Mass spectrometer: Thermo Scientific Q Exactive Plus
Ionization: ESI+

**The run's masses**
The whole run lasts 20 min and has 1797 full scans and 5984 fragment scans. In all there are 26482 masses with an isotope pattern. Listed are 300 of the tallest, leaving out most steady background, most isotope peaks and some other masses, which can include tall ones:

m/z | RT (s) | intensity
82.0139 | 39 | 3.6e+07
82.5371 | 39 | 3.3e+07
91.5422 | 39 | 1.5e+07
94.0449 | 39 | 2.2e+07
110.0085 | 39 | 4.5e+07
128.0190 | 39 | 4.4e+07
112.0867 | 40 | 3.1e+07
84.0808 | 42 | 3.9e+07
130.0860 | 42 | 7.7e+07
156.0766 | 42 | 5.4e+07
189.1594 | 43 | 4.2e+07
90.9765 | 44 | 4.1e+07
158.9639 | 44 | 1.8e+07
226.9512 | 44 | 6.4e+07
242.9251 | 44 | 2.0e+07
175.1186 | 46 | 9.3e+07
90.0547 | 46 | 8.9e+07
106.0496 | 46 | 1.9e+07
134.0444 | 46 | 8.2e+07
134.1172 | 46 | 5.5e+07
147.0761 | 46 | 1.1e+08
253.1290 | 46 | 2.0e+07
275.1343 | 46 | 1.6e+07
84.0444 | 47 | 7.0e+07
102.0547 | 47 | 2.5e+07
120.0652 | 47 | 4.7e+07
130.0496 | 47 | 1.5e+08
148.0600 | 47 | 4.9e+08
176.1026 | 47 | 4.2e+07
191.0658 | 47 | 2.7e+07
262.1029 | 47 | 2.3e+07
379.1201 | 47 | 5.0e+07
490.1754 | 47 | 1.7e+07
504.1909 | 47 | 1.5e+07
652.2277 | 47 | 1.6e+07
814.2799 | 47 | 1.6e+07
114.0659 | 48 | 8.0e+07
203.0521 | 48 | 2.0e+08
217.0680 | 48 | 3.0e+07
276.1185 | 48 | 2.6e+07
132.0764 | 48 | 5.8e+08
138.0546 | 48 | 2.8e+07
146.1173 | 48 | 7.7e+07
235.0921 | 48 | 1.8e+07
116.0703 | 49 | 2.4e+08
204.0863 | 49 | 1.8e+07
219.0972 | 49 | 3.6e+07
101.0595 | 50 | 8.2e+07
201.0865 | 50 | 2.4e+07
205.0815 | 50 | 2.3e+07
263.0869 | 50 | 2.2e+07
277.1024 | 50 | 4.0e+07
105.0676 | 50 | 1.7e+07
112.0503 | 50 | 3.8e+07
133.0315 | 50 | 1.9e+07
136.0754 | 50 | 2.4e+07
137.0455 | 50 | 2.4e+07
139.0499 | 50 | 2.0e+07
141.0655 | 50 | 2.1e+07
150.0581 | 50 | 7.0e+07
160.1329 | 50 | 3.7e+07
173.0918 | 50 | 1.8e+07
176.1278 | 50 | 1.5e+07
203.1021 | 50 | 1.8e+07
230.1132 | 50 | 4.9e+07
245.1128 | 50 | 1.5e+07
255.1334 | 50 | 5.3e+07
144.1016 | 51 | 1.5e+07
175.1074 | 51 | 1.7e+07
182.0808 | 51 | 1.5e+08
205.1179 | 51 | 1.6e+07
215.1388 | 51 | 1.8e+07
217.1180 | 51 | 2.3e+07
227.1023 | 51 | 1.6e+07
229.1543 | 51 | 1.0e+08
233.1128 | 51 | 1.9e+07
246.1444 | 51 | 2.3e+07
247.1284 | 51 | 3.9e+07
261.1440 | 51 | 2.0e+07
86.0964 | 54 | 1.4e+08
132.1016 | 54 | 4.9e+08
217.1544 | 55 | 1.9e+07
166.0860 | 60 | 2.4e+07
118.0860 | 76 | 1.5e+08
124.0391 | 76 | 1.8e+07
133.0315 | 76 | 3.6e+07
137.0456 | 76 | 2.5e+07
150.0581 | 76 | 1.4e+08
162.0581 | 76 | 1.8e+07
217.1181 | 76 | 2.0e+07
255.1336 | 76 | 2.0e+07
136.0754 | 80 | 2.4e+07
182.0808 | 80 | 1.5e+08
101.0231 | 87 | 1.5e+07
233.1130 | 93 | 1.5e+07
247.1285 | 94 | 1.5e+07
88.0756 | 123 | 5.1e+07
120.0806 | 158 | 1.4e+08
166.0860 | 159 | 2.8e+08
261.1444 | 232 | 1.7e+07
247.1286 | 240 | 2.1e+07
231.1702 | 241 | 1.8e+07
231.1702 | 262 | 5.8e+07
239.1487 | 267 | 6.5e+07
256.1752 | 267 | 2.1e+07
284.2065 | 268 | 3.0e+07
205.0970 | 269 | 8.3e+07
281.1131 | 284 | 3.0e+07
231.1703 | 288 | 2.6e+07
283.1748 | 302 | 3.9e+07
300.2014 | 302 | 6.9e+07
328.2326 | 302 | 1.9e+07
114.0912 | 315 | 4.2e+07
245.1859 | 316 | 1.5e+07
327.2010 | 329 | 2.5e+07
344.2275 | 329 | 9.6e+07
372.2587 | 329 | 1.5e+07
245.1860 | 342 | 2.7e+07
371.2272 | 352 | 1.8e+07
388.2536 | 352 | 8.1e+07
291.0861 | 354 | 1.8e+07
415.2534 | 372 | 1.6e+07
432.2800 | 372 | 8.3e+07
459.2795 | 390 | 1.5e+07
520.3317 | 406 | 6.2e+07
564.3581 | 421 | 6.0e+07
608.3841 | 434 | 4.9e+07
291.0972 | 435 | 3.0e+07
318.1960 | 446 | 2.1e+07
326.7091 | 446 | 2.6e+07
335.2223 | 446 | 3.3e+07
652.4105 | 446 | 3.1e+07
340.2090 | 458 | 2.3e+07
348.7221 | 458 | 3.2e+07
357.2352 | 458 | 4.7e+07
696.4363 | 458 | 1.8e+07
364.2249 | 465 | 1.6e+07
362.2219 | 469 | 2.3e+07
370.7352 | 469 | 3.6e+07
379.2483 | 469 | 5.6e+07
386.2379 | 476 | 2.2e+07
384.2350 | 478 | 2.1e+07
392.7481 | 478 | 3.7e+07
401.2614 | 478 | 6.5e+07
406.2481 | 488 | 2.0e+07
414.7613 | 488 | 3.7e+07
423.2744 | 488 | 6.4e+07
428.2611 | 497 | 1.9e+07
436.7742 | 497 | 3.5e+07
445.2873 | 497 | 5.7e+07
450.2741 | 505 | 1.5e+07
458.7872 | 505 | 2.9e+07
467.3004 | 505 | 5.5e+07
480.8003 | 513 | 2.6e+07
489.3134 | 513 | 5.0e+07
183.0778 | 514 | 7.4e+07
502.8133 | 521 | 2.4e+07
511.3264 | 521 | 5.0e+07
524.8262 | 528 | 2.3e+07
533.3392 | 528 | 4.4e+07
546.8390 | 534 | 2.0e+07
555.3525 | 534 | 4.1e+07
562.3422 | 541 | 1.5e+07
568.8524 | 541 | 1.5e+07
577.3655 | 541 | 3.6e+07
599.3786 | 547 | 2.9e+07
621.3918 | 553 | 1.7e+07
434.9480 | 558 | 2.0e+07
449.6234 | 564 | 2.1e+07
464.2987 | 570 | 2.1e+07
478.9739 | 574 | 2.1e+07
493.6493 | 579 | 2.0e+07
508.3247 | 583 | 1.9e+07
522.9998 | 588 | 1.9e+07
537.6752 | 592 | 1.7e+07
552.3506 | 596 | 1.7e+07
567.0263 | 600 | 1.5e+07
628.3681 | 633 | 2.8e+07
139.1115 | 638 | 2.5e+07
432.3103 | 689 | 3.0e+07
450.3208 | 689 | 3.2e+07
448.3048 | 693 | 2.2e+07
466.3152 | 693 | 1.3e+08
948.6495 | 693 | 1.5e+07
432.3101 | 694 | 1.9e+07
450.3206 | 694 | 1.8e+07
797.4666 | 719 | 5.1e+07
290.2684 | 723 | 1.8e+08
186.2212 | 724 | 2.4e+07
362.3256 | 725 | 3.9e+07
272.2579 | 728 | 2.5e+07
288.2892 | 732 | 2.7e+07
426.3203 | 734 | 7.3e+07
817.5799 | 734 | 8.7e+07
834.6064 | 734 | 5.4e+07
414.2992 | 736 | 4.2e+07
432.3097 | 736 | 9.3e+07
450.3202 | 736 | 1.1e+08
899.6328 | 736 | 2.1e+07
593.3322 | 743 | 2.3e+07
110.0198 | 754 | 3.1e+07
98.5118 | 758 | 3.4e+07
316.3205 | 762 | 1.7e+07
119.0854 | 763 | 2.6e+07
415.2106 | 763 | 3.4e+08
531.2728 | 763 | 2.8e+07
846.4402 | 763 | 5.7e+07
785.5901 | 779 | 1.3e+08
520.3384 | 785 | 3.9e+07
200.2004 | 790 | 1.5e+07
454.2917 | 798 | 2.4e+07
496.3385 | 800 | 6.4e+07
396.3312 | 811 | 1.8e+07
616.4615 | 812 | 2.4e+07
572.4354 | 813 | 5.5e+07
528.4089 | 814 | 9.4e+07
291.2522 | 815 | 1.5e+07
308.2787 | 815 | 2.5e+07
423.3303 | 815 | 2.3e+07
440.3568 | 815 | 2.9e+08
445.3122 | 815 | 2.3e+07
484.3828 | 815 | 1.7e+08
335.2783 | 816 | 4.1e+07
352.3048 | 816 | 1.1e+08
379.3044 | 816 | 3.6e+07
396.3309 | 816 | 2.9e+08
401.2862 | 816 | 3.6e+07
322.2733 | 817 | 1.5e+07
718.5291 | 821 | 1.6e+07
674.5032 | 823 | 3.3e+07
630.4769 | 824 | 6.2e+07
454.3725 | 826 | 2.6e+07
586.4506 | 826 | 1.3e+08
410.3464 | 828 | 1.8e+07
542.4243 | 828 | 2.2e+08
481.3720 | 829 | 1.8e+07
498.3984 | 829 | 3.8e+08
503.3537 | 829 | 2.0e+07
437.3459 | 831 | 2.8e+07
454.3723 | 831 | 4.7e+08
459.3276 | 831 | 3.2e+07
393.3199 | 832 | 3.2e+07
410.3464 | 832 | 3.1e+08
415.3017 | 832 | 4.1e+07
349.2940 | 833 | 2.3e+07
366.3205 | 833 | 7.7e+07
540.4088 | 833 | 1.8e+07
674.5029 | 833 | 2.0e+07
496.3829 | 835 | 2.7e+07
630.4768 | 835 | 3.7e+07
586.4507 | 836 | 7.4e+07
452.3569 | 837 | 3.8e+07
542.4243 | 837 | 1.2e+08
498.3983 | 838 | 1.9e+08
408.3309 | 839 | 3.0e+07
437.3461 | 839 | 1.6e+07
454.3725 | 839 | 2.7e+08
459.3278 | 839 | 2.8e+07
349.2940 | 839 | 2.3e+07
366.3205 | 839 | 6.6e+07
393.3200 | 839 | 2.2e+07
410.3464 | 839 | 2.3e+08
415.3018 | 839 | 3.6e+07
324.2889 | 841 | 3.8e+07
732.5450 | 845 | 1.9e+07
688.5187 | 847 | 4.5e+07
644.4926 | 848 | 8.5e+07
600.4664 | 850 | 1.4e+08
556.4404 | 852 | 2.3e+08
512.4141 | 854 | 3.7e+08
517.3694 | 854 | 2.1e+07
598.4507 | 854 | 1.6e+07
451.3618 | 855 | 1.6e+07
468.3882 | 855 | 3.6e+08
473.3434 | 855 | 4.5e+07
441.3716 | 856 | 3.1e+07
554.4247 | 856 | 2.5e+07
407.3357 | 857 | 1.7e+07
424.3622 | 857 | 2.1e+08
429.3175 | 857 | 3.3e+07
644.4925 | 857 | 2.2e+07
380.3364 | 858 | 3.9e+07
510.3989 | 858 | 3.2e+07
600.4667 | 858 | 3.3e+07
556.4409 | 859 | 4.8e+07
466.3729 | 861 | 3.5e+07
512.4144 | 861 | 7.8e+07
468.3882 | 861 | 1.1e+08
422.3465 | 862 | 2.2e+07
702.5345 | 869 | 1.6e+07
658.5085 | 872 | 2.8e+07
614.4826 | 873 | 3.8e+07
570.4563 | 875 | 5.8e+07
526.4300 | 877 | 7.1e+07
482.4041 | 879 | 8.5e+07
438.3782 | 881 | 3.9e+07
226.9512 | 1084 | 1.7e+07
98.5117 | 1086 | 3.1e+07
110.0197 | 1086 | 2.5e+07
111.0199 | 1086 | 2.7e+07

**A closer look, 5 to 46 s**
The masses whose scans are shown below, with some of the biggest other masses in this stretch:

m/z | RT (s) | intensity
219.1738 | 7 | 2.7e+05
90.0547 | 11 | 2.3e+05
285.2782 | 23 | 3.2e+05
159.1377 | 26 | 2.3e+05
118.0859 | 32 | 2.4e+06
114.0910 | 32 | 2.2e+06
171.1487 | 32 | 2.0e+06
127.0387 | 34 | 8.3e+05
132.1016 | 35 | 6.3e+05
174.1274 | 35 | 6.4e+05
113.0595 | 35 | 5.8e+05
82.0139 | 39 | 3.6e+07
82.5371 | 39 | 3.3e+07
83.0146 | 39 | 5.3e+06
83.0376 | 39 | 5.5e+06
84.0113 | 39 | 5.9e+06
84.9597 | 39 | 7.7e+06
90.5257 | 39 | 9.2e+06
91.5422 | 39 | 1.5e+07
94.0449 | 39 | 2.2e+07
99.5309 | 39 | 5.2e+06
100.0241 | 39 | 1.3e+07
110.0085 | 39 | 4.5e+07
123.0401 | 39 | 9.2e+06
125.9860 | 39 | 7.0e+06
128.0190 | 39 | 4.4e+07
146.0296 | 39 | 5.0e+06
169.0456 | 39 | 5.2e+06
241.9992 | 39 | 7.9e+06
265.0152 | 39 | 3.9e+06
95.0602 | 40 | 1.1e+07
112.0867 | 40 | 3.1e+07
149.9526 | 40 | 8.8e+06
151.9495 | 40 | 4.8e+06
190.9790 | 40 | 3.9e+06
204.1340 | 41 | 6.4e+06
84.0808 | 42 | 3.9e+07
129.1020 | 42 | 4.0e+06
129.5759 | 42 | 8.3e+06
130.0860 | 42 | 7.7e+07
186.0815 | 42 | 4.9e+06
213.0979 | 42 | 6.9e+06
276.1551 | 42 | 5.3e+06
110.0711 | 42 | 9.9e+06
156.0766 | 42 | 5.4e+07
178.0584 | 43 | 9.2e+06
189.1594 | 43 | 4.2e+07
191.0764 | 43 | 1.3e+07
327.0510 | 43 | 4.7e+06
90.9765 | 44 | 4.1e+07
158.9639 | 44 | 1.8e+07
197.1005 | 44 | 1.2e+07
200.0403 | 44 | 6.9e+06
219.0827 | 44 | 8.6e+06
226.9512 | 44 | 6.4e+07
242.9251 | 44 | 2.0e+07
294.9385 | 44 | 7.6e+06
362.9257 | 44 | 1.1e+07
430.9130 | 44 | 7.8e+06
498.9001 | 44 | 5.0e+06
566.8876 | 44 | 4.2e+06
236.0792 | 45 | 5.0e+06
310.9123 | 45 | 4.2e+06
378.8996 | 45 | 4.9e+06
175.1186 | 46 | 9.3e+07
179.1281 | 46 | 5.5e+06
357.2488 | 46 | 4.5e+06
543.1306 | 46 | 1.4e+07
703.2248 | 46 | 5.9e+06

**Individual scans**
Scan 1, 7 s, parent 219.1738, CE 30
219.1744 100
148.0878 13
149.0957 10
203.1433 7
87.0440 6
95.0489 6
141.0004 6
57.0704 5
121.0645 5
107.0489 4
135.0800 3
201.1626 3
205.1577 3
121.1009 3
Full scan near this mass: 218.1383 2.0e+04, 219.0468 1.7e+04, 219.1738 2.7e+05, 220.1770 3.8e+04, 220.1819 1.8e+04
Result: The ion is C15H23O+.
Assigned peaks: 57.0704 C4H9+; 95.0489 C6H7O+; 107.0489 C7H7O+; 121.0645 C8H9O+ loss of C7H14; 121.1009 C9H13+ loss of C6H10O; 135.0800 C9H11O+ loss of C6H12; 148.0878 C10H12O+•; 149.0957 C10H13O+ loss of C5H10; 201.1626 C15H21+ loss of H2O; 203.1433 C14H19O+ loss of CH4; 205.1577 C14H21O+ loss of CH2; 219.1744 C15H23O+ precursor

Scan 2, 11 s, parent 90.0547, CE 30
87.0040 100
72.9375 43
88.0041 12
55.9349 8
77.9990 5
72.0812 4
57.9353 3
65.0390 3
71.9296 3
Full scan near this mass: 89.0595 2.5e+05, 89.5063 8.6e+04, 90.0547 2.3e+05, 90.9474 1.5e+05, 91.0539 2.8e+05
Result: The ion is C3H8NO2+. Much of the strong signal is not assigned to this ion.

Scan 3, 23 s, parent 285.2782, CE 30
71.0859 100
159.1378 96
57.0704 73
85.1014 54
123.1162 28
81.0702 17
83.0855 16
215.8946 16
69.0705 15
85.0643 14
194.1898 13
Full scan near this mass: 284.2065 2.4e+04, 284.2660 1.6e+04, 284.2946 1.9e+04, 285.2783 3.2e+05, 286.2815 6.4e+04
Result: C18H37O2+; most likely C18H36O2 as [M+H]+. No structure assigned. Class: Fatty Acyls.
Assigned peaks: 57.0704 C4H9+; 69.0705 C5H9+; 71.0859 C5H11+; 81.0702 C6H9+; 83.0855 C6H11+; 85.0643 C5H9O+; 85.1014 C6H13+; 123.1162 C9H15+; 159.1378 C9H19O2+
Structure candidates for C18H36O2 [M+H]+, most likely first: 7-Methyloctyl 7-methyloctanoate, CC(C)CCCCCCOC(=O)CCCCCC(C)C (0.07); nonyl 7-methyloctanoate, CCCCCCCCCOC(=O)CCCCCC(C)C (0.04); none of these (0.89)

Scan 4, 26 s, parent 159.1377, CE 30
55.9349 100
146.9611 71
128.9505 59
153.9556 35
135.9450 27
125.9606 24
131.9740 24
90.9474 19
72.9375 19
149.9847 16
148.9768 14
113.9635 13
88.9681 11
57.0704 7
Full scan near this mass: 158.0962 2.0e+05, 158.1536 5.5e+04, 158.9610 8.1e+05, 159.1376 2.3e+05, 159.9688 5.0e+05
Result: The ion is C9H19O2+. May be an in-source fragment. Much of the strong signal is not assigned to this ion. The spectrum may be mixed.

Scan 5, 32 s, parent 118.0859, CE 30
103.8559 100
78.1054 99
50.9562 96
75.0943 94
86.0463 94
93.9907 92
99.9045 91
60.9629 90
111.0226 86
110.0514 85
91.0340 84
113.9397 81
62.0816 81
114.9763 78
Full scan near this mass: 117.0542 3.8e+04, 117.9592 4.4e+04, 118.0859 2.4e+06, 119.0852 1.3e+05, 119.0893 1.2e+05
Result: Tentative composition C5H12NO2+. Much of the strong signal is not assigned to this ion.

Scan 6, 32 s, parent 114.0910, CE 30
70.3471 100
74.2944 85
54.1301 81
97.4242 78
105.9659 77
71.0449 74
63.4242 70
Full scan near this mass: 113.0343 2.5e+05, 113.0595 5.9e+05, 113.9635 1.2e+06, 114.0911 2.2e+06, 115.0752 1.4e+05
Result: Tentative composition C6H12NO+. This scan alone may not settle the call. Much of the strong signal is not assigned to this ion.

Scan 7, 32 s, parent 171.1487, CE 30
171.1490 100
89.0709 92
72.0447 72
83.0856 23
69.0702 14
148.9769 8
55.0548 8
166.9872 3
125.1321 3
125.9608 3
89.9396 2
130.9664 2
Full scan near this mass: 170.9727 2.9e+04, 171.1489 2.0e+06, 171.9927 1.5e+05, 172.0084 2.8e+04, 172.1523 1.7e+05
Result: C9H19N2O+; most likely C9H18N2O as [M+H]+. No structure assigned.
Assigned peaks: 55.0548 C4H7+; 69.0702 C5H9+; 72.0447 C3H6NO+ loss of C6H13N; 83.0856 C6H11+ loss of C3H8N2O; 89.0709 C3H9N2O+ loss of C6H10; 171.1490 C9H19N2O+ precursor
Structure candidates for C9H18N2O [M+H]+, most likely first: 3-Cyclohexyl-1,1-dimethylurea, CN(C)C(=O)NC1CCCCC1 (0.28); none of these (0.72)

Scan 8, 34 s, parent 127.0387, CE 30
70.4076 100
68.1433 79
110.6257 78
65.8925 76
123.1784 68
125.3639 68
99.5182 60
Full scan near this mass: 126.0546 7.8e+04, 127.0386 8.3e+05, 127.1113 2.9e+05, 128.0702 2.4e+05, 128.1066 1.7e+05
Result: Tentative composition C6H7O3+. Another ion of the same compound would help confirm this. Much of the strong signal is not assigned to this ion.

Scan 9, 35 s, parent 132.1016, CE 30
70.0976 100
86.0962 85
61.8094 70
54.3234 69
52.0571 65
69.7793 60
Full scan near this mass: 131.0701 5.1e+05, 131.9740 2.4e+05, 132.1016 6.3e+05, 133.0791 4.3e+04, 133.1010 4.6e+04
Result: C6H14NO2+; most likely C6H13NO2 as [M+H]+. No structure assigned. Much of the strong signal is not assigned to this ion.

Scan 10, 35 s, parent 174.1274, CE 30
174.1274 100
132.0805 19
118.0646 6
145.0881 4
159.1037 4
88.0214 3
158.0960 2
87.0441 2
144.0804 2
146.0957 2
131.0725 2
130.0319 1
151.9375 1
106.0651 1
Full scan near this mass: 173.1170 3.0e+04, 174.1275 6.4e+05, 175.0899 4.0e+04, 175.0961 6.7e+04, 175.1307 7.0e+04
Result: [M+H]+ of C12H15N; probably 2,2,4-Trimethyl-1,2-dihydroquinoline, CC1=CC(C)(C)Nc2ccccc21 or a near isomer. Class: Quinolines and derivatives.
Assigned peaks: 106.0651 C7H8N+ loss of C5H8; 118.0646 C8H8N+ loss of C4H8; 132.0805 C9H10N+ loss of C3H6; 144.0804 C10H10N+ loss of C2H6; 145.0881 C10H11N+•; 146.0957 C10H12N+ loss of C2H4; 158.0960 C11H12N+ loss of CH4; 159.1037 C11H13N+•; 174.1274 C12H16N+ precursor
Structure candidates for C12H15N [M+H]+, most likely first: 2,2,4-Trimethyl-1,2-dihydroquinoline, CC1=CC(C)(C)Nc2ccccc21 (0.43); none of these (0.57)

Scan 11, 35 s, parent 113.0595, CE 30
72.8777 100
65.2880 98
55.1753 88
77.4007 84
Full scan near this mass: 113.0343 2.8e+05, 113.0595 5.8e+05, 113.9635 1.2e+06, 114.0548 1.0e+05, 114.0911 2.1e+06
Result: Tentative composition C6H9O2+. Another ion of the same compound would help confirm this. Much of the strong signal is not assigned to this ion.

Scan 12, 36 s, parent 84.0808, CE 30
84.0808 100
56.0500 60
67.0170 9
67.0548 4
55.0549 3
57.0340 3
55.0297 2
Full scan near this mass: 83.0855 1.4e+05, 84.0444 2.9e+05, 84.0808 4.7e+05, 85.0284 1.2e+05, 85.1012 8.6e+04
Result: C5H10N+; most likely C5H9N as [M+H]+. No structure assigned.
Assigned peaks: 55.0549 C4H7+ loss of CH3N; 56.0500 C3H6N+ loss of C2H4; 67.0548 C5H7+ loss of NH3; 84.0808 C5H10N+ precursor
Structure candidates, most likely first: Pentanenitrile, CCCCC#N as [M+H]+ (0.08); Prolinol, OCC1CCCN1 as [M+H-H2O]+ (0.03); none of these (0.89)

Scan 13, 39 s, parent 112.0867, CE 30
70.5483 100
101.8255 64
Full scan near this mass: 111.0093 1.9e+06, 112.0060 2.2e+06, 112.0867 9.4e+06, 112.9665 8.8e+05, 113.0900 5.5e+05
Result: The ion is C5H10N3+. Another ion of the same compound would help confirm this. Much of the strong signal is not assigned to this ion.

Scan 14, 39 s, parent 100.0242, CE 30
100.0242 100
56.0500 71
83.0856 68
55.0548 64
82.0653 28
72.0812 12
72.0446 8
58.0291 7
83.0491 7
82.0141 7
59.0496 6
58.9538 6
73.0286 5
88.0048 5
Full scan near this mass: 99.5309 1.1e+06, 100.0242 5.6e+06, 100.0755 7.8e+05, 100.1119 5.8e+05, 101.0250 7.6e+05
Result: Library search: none. No formula scored well.

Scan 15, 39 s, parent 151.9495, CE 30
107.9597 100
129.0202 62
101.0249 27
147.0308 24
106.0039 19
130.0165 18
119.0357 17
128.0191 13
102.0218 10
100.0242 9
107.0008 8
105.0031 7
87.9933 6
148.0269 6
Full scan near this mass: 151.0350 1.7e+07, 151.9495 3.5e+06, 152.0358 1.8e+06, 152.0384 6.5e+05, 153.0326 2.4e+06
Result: Reads as inorganic or metal-containing ion. This scan alone may not settle the call.

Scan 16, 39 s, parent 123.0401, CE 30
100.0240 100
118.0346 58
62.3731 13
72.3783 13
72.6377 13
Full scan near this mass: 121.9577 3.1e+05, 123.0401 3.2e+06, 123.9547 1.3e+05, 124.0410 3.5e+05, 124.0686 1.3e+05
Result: Likely magnesium adduct ion: MgC4H7N2O+. This scan alone may not settle the call.

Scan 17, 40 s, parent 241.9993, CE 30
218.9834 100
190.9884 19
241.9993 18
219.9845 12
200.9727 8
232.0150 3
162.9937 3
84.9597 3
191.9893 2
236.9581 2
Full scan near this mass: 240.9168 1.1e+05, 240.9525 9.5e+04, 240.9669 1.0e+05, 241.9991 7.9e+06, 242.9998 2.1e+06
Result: Reads as inorganic or metal-containing ion.

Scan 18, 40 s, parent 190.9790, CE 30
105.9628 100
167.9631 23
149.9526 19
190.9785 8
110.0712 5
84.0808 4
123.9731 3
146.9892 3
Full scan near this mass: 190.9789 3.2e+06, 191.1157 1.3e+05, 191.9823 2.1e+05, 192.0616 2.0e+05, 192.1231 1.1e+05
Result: Reads as inorganic or metal-containing ion.

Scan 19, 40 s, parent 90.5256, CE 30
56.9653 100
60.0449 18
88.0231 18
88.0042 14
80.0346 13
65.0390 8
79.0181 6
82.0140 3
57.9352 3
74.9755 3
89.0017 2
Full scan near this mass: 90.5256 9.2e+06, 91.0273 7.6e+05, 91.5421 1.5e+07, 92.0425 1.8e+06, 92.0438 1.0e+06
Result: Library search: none. No formula scored well.

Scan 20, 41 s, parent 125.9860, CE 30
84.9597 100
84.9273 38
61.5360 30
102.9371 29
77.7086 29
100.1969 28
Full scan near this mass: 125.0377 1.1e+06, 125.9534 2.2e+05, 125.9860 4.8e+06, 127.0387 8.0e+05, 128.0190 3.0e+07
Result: Likely calcium adduct ion: CaC3H4NO2+. This scan alone may not settle the call.

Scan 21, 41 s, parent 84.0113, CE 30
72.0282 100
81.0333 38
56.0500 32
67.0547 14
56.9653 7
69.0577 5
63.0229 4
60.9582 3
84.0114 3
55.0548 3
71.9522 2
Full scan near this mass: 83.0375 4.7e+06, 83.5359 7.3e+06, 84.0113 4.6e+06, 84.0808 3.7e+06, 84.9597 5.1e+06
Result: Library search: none. No formula scored well. The spectrum may be mixed.

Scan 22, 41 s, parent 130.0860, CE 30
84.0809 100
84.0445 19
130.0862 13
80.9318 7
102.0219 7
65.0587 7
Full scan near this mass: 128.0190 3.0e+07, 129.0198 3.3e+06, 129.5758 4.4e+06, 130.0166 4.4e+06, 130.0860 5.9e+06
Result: The ion is C6H12NO2+. May be an in-source fragment.
Assigned peaks: 84.0445 C4H6NO+ loss of C2H6O; 84.0809 C5H10N+ loss of CH2O2; 130.0862 C6H12NO2+ precursor

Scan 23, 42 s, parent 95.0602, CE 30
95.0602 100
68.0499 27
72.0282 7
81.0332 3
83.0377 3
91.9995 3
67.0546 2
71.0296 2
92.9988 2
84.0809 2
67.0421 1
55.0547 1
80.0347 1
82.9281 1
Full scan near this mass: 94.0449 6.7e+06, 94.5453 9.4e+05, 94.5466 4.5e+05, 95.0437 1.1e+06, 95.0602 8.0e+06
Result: The ion is C5H7N2+. May be an in-source fragment.
Assigned peaks: 68.0499 C4H6N+ loss of HCN; 95.0602 C5H7N2+ precursor

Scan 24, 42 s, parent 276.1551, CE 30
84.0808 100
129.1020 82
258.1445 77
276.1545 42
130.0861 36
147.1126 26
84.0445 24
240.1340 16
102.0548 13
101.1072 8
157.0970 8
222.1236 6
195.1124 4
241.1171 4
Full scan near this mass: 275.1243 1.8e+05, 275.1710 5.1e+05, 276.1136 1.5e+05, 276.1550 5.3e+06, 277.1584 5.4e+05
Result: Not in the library, but it fragments like Alpha-Aspartyl-lysine (NCCCCC(NC(=O)C(N)CC(=O)O)C(=O)O) offset by +14.0157 = +CH2. 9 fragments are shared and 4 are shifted. So [M+H]+ of C11H21N3O5. The scaffold is a hypothesis.
Assigned peaks: 84.0808 C5H10N+; 101.1072 C5H13N2+; 102.0548 C4H8NO2+; 129.1020 C6H13N2O+; 130.0861 C6H12NO2+; 147.1126 C6H15N2O2+; 157.0970 C7H13N2O2+; 240.1340 C11H18N3O3+ loss of 2 H2O; 258.1445 C11H20N3O4+ loss of H2O; 276.1545 C11H22N3O5+ precursor

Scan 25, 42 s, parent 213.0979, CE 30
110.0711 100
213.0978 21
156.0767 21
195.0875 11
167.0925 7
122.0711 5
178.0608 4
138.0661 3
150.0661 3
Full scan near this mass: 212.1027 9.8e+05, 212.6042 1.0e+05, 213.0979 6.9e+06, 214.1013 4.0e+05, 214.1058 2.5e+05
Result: [M+H]+ of C8H12N4O3; probably Gly-his, NCC(=O)NC(Cc1cnc[nH]1)C(=O)O or a near isomer. Class: Carboxylic acids and derivatives.
Assigned peaks: 110.0711 C5H8N3+; 122.0711 C6H8N3+ loss of C2H5NO3; 156.0767 C6H10N3O2+ loss of C2H3NO; 167.0925 C7H11N4O+ loss of CH2O2; 195.0875 C8H11N4O2+ loss of H2O; 213.0978 C8H13N4O3+ precursor

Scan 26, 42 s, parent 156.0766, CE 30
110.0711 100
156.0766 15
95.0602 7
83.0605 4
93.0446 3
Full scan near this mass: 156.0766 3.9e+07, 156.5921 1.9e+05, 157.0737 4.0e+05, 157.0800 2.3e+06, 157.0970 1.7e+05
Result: The ion is C6H10N3O2+. Class: Carboxylic acids and derivatives. May be an in-source fragment.
Assigned peaks: 95.0602 C5H7N2+ loss of CH3NO2; 110.0711 C5H8N3+ loss of CH2O2; 156.0766 C6H10N3O2+ precursor

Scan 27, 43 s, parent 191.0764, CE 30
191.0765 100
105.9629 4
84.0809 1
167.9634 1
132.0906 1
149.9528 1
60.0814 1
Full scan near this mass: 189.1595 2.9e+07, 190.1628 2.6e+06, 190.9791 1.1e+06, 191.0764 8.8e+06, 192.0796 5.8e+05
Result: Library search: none. No formula scored well.

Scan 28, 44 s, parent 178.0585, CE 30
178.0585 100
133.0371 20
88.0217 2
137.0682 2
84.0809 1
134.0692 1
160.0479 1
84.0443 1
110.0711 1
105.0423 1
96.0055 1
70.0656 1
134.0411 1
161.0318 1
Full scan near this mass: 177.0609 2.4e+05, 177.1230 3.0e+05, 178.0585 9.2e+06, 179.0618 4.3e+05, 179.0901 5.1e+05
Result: C6H9N3NaO2+; most likely C6H9N3O2 as [M+Na]+. No structure assigned.
Assigned peaks: 84.0443 C4H6NO+ loss of C2H3N2NaO; 105.0423 C4H6N2Na+ loss of C2H3NO2; 110.0711 C5H8N3+ loss of CHNaO2; 133.0371 C5H6N2NaO+ loss of CH3NO; 134.0692 C5H9N3Na+ loss of CO2; 160.0479 C6H7N3NaO+ loss of H2O; 178.0585 C6H9N3NaO2+ precursor
Structure candidates for C6H9N3O2 [M+Na]+, most likely first: histidine, NC(Cc1c[nH]cn1)C(=O)O (0.26); none of these (0.74)

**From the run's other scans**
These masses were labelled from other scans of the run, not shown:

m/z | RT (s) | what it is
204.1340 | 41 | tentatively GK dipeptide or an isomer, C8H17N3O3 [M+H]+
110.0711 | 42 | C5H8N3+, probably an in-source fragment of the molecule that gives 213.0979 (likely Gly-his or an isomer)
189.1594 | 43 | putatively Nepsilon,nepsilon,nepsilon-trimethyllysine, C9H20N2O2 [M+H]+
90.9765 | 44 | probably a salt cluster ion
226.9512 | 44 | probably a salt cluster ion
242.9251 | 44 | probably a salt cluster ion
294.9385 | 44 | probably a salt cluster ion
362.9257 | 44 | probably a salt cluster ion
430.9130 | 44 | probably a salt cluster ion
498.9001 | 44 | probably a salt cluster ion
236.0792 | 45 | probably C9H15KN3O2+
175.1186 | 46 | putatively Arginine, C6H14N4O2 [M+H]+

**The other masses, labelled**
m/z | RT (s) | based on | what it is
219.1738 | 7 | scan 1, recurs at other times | C15H23O+ (perhaps background, or a peak's tail)
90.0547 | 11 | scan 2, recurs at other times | probably C3H8NO2+ (the spectrum may be mixed) (perhaps background, or a peak's tail)
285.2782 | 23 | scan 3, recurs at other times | probably C18H36O2 [M+H]+ (perhaps background, or a peak's tail)
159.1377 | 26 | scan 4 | probably C9H19O2+ (the spectrum may be mixed)
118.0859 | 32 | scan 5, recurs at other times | tentatively C5H12NO2+ (the spectrum may be mixed) (perhaps background, or a peak's tail)
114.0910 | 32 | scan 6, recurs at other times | tentatively C6H12NO+ (the spectrum may be mixed) (perhaps background, or a peak's tail)
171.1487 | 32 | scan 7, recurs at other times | probably C9H18N2O [M+H]+ (perhaps background, or a peak's tail)
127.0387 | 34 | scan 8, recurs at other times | tentatively C6H7O3+ (the spectrum may be mixed) (perhaps background, or a peak's tail)
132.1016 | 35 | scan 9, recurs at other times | probably C6H13NO2 [M+H]+ (the spectrum may be mixed) (perhaps background, or a peak's tail)
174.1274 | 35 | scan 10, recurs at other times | likely 2,2,4-Trimethyl-1,2-dihydroquinoline or an isomer, C12H15N [M+H]+, usually a lab contaminant (perhaps background, or a peak's tail)
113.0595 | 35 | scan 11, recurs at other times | tentatively C6H9O2+ (the spectrum may be mixed) (perhaps background, or a peak's tail)
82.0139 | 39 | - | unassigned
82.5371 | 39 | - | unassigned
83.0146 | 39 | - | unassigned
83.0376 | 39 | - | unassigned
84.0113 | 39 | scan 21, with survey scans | probably an isotope peak of 82.0139
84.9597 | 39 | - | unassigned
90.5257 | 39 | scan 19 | unassigned
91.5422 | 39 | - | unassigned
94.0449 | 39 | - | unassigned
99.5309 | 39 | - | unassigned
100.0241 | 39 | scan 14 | unassigned
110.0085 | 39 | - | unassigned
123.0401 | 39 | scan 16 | probably a magnesium adduct ion
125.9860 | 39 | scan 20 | probably a calcium adduct ion
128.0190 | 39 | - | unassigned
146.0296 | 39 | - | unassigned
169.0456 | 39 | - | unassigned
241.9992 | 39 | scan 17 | probably an inorganic or metal-containing ion
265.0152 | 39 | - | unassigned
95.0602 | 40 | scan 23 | C5H7N2+
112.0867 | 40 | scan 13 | probably C5H10N3+ (the spectrum may be mixed)
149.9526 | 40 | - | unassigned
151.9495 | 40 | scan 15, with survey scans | probably an isotope peak of 149.9526
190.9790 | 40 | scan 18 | probably an inorganic or metal-containing ion
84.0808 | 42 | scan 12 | probably C5H9N [M+H]+
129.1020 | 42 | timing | probably an in-source fragment of the molecule that gives 276.1551 (C11H21N3O5)
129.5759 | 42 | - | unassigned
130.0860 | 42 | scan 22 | C6H12NO2+
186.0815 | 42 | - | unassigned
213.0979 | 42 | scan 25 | likely Gly-his or an isomer, C8H12N4O3 [M+H]+
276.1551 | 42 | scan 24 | probably C11H21N3O5 [M+H]+
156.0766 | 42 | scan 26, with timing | probably [M+H]+ of the molecule that gives 178.0584 (C6H9N3O2)
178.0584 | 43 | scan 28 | probably C6H9N3O2 [M+Na]+
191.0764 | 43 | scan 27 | unassigned
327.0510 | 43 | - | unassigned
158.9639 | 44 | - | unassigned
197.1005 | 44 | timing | probably [M+Na]+ of the molecule that gives 175.1186 (putatively Arginine)
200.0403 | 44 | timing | probably [M+2Na-H]+ of the molecule that gives 178.0584 (C6H9N3O2)
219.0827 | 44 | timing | probably [M+2Na-H]+ of the molecule that gives 175.1186 (putatively Arginine)
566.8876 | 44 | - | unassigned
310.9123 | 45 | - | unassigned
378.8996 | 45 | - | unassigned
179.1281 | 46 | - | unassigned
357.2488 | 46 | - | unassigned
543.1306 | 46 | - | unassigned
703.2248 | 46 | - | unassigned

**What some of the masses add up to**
- At 42 s, 2 masses probably come from one molecule, likely Gly-his or an isomer (C8H12N4O3): 213.0979 [M+H]+ and 110.0711 fragment.
- At 42 s, 2 masses probably come from one molecule, C11H21N3O5: 276.1551 [M+H]+ and 129.1020 fragment.
- At 43 s, 3 masses probably come from one molecule, C6H9N3O2: 178.0584 [M+Na]+, 156.0766 [M+H]+ and 200.0403 [M+2Na-H]+.
- At 46 s, 3 masses probably come from one molecule, putatively Arginine (C6H14N4O2): 175.1186 [M+H]+, 197.1005 [M+Na]+ and 219.0827 [M+2Na-H]+.